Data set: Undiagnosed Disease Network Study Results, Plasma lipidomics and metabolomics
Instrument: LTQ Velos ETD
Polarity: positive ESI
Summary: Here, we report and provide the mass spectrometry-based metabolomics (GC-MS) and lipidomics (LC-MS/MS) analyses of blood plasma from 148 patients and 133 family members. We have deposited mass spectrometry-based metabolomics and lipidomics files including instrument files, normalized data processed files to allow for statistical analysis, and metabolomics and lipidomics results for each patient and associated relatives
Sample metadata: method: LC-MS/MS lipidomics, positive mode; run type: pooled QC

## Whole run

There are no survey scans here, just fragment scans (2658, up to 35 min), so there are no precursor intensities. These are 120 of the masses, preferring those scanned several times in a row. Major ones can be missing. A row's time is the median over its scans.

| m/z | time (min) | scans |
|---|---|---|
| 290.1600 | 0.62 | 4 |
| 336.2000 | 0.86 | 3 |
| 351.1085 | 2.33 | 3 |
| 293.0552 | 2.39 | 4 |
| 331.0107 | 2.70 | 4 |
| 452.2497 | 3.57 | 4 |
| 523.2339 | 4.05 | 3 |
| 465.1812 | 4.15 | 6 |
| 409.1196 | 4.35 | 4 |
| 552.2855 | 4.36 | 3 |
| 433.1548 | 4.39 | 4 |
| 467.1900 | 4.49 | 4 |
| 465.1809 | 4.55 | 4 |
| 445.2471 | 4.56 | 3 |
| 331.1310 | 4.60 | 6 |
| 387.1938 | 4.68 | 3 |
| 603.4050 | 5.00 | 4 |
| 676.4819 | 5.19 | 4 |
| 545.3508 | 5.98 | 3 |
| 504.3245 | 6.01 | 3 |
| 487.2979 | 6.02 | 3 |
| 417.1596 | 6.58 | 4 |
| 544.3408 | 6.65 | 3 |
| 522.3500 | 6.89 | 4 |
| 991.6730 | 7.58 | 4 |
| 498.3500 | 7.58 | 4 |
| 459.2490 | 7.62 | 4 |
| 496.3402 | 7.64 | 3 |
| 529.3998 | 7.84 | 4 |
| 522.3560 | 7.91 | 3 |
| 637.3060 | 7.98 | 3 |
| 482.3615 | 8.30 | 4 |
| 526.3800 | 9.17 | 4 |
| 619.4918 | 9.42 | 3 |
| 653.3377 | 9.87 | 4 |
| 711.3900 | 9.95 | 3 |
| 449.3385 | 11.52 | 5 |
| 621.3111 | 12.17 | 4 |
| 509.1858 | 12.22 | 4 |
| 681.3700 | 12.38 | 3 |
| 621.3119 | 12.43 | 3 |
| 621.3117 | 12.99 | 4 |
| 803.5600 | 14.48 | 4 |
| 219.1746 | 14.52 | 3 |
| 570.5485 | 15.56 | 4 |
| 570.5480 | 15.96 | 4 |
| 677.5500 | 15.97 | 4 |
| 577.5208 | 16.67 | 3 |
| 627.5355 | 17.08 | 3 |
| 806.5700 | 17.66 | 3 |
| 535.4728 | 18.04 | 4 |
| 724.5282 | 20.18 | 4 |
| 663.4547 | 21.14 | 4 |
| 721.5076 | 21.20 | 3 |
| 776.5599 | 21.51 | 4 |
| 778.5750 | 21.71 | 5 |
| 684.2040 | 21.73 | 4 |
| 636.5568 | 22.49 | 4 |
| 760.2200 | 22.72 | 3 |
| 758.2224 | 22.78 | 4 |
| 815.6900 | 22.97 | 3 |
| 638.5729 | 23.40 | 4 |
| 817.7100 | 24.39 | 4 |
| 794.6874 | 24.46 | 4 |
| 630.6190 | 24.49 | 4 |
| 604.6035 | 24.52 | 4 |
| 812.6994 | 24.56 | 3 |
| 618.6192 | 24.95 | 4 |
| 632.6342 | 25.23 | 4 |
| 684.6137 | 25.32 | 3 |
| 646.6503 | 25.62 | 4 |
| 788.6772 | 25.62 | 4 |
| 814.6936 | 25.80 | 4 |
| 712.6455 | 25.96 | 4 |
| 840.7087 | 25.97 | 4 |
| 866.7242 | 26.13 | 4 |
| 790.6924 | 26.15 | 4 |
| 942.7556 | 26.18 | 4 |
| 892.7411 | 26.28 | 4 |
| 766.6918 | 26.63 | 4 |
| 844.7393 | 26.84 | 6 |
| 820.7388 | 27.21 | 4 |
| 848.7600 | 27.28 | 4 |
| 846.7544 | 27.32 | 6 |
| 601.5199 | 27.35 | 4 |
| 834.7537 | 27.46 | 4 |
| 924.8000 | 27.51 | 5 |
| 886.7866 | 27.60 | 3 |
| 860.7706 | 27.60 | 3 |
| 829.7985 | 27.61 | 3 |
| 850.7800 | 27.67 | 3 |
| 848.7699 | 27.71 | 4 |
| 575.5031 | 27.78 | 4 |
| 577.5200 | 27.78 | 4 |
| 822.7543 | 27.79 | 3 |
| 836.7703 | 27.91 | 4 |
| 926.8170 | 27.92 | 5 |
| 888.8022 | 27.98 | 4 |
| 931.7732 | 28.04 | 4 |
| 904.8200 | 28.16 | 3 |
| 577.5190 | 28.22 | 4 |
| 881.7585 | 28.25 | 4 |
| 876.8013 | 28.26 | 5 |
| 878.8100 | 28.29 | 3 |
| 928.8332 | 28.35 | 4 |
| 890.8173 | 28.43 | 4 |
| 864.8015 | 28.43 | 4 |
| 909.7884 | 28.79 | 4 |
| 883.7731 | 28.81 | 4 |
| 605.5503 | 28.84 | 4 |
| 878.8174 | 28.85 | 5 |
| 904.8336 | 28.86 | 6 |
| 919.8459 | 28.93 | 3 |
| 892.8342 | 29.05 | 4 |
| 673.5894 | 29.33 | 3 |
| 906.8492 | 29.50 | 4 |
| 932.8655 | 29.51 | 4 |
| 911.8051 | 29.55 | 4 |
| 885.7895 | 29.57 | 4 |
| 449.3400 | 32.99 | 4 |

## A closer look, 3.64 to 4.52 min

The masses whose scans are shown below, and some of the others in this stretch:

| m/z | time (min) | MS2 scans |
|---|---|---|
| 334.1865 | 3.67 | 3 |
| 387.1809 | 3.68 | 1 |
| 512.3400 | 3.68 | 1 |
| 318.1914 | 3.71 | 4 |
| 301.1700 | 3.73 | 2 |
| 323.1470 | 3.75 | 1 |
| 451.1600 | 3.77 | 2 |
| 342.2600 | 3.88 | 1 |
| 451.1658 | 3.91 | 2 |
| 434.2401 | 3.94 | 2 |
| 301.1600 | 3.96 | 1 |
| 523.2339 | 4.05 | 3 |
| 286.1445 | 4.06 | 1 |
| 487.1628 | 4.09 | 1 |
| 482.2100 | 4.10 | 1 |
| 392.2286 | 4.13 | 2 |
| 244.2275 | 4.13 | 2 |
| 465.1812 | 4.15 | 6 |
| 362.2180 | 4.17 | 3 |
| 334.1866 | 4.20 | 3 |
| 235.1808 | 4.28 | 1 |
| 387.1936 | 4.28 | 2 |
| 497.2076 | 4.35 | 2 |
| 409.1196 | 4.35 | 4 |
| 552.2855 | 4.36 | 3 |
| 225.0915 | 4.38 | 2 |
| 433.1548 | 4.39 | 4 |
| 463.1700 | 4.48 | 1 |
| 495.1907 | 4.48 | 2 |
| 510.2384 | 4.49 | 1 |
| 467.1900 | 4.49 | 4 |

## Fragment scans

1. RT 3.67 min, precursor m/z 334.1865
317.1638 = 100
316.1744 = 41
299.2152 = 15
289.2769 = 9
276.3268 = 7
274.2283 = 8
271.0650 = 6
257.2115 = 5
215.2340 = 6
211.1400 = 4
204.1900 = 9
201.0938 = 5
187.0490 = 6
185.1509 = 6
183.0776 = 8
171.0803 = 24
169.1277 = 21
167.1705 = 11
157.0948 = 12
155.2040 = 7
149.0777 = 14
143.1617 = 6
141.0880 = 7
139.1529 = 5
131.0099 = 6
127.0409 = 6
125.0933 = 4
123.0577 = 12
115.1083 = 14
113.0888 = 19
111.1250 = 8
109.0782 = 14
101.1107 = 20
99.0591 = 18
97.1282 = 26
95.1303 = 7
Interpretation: Composition C15H28NO7+; not identified further. This scan alone may not settle the call.

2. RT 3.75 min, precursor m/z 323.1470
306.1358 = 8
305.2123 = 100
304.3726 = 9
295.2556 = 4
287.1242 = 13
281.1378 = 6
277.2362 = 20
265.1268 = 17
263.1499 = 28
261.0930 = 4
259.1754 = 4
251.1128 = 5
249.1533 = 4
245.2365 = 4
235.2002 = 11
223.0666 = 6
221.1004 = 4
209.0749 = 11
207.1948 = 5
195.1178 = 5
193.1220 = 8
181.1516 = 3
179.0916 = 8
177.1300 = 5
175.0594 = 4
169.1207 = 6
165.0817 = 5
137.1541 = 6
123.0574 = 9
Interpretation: Best ion formula, uncertain: C15H24NaO6+. This ion alone may not settle the call. Some main peaks are unassigned, so the spectrum may be mixed.

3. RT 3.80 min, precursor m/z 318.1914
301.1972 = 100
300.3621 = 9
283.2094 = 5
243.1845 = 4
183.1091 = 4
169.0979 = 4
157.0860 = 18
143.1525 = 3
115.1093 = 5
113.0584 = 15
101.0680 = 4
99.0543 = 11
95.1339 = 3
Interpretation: Composition C15H28NO6+; not identified further. This scan alone may not settle the call. Some main peaks are unassigned, so the spectrum may be mixed.

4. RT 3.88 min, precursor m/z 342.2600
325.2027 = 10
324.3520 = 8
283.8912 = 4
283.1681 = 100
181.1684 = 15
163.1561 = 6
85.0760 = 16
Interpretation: Small ions: 163.1561 C6H19N4O+, 85.0760 C4H9N2+.

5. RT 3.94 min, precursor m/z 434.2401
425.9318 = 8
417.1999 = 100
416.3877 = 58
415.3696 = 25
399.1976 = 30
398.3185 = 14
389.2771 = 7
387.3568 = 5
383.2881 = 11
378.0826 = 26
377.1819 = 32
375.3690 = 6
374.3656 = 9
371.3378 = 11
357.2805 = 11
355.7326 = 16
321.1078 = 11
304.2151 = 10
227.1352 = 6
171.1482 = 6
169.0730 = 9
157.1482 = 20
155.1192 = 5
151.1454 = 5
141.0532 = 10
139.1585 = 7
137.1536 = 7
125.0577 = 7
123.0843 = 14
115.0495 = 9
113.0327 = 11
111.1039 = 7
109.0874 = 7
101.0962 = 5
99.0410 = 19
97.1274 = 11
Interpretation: Best ion formula, uncertain: C20H36NO9+. This scan alone may not settle the call.

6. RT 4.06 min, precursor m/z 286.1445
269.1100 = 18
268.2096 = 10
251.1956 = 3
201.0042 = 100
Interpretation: Best ion formula, uncertain: C17H20NO3+. This scan alone may not settle the call. Some main peaks are unassigned, so the spectrum may be mixed.

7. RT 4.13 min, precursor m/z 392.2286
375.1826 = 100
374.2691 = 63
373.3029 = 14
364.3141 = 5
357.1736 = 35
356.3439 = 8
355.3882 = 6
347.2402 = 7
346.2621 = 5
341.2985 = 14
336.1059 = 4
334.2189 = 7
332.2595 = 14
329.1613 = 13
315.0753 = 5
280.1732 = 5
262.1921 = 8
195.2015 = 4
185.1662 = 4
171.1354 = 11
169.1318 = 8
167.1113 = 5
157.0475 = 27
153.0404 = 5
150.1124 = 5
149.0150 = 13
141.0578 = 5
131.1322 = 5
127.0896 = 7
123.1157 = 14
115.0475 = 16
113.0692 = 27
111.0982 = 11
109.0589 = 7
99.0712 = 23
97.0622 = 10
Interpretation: Best ion formula, uncertain: C18H34NO8+. This scan alone may not settle the call. Some main peaks are unassigned, so the spectrum may be mixed.

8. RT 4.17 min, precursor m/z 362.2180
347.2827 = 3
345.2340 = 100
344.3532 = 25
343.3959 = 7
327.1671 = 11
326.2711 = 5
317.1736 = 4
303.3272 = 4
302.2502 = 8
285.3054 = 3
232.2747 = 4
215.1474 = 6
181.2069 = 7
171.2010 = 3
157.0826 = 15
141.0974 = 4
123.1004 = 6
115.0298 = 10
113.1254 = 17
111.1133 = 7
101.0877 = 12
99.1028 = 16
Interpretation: Composition C17H32NO7+; not identified further. This scan alone may not settle the call. Some main peaks are unassigned, so the spectrum may be mixed.

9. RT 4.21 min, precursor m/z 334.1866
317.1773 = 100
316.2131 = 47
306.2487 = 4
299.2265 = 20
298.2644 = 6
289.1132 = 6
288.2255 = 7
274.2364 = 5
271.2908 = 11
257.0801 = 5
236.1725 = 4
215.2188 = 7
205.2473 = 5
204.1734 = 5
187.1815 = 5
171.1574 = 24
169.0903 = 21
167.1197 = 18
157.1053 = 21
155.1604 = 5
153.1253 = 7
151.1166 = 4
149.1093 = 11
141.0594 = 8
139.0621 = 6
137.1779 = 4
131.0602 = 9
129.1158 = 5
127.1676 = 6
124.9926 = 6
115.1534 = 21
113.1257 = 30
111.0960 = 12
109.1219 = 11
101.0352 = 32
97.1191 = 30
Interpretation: Composition C15H28NO7+; not identified further. This scan alone may not settle the call. Some main peaks are unassigned, so the spectrum may be mixed.

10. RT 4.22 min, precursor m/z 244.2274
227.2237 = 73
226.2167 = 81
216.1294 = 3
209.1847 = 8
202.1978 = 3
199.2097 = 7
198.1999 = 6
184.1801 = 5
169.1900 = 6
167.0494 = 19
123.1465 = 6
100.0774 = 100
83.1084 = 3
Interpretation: Likely formula C14H29NO2 ([M+H]+, ion C14H30NO2+).

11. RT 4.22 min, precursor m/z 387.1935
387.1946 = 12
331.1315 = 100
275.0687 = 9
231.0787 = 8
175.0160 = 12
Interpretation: Tentative formulas, best first: C19H32O6P+ 0.56; C24H28NaO3+ 0.09. The first would be C19H31O6P as [M+H]+. Under C19H32O6P+: fragments: 331.1315 C15H24O6P+, 275.0687 C11H16O6P+, 231.0787 C10H16O4P+, 175.0160 C6H8O4P+. Losses from the precursor: C4H8 to 331.1315.

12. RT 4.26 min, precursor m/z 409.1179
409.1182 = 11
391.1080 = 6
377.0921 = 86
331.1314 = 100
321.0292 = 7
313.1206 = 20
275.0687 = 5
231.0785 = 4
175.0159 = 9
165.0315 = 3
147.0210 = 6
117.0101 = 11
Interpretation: Reads as metal adduct ion.

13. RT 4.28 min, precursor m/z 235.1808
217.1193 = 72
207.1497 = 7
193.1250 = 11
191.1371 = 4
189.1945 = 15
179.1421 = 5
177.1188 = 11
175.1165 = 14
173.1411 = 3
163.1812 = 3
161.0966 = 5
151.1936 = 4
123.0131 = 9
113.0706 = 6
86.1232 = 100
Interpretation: Best ion formula, uncertain: C14H23N2O+. This scan alone may not settle the call. Some main peaks are unassigned, so the spectrum may be mixed.

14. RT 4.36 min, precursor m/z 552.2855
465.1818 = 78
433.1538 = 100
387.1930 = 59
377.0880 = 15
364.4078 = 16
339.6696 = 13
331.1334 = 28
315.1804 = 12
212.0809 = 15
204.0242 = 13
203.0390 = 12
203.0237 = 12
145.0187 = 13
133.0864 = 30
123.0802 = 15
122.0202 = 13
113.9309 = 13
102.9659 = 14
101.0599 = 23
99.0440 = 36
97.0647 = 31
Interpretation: Small ions: 133.0864 C6H13O3+, 101.0599 C5H9O2+. Possible markers: 133.0864 (polyethylene glycol unit).

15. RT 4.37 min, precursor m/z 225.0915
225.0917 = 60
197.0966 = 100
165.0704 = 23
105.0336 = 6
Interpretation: Tentatively methyl 2-hydroxy-2,2-diphenylacetate, COC(=O)C(O)(c1ccccc1)c1ccccc1 (C15H14O3, [M+H-H2O]+).
Possible structures for C15H14O3 [M+H-H2O]+ (probability):
methyl 2-hydroxy-2,2-diphenylacetate, COC(=O)C(O)(c1ccccc1)c1ccccc1: 0.69
other: 0.31
Assigned peaks:
105.0336 C7H5O+
165.0704 C13H9+ (C2H4O2 lost)
197.0966 C14H13O+ (CO lost)
225.0917 precursor

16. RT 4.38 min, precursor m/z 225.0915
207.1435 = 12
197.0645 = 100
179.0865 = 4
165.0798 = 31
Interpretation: Composition C15H13O2+; not identified further. This scan alone may not settle the call. Some main peaks are unassigned, so the spectrum may be mixed.

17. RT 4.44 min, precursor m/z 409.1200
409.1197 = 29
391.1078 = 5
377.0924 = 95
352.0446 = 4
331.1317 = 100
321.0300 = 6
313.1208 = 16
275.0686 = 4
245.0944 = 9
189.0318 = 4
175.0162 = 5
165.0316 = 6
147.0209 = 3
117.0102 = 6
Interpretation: Reads as metal adduct ion.

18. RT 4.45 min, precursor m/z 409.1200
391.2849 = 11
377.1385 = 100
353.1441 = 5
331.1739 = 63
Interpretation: Reads as metal adduct ion. This scan alone may not settle the call.

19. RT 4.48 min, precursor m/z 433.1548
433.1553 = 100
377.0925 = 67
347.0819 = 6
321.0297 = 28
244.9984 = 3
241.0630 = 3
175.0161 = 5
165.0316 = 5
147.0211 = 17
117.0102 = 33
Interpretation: Best ion formula, uncertain: C19H31O7P2+.
Possible structures for C19H30O7P2 [M+H]+ (probability):
CC(C)(C)c1ccc(OP2(=O)OCC3(COP(=O)(O)C3)CO2)c(C(C)(C)C)c1 (in silico): 0.16
other: 0.84
Assigned peaks:
147.0211 C5H8O3P+
165.0316 C5H10O4P+
175.0161 C6H8O4P+
241.0630 C11H14O4P+
244.9984 C5H11O7P2+
321.0297 C11H15O7P2+
347.0819 C14H21O6P2+ (C5H10O lost)
377.0925 C15H23O7P2+ (C4H8 lost)
433.1553 precursor

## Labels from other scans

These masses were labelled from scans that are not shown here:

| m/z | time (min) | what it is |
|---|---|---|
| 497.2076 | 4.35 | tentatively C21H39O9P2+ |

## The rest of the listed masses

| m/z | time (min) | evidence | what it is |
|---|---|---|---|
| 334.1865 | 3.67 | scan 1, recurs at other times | probably C15H28NO7+ (perhaps background, or a peak's tail) |
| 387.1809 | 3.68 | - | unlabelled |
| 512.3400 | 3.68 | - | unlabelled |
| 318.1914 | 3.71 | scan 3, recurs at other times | probably C15H28NO6+ (the spectrum may be mixed) (perhaps background, or a peak's tail) |
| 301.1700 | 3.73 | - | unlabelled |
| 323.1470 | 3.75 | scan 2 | tentatively C15H24NaO6+ (the spectrum may be mixed) |
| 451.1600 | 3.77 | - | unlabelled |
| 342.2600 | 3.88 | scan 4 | unlabelled |
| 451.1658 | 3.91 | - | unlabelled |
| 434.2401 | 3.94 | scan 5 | tentatively C20H36NO9+ |
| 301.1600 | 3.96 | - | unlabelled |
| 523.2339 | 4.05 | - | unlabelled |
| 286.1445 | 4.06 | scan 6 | tentatively C17H20NO3+ (the spectrum may be mixed) |
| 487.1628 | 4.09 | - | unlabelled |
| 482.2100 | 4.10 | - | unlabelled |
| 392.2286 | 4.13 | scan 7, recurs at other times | tentatively C18H34NO8+ (the spectrum may be mixed) (perhaps background, or a peak's tail) |
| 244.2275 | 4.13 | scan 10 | probably C14H29NO2 [M+H]+ |
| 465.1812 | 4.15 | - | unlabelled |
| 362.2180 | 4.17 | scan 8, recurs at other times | probably C17H32NO7+ (the spectrum may be mixed) (perhaps background, or a peak's tail) |
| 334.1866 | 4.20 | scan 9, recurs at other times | probably C15H28NO7+ (the spectrum may be mixed) (perhaps background, or a peak's tail) |
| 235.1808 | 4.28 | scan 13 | tentatively C14H23N2O+ (the spectrum may be mixed) |
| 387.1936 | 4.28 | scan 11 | unlabelled |
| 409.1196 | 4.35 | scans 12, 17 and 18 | probably a metal adduct ion |
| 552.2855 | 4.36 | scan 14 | unlabelled |
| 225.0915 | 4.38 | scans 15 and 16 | tentatively methyl 2-hydroxy-2,2-diphenylacetate, C15H14O3 [M+H-H2O]+ |
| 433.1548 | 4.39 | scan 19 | tentatively C19H31O7P2+ |
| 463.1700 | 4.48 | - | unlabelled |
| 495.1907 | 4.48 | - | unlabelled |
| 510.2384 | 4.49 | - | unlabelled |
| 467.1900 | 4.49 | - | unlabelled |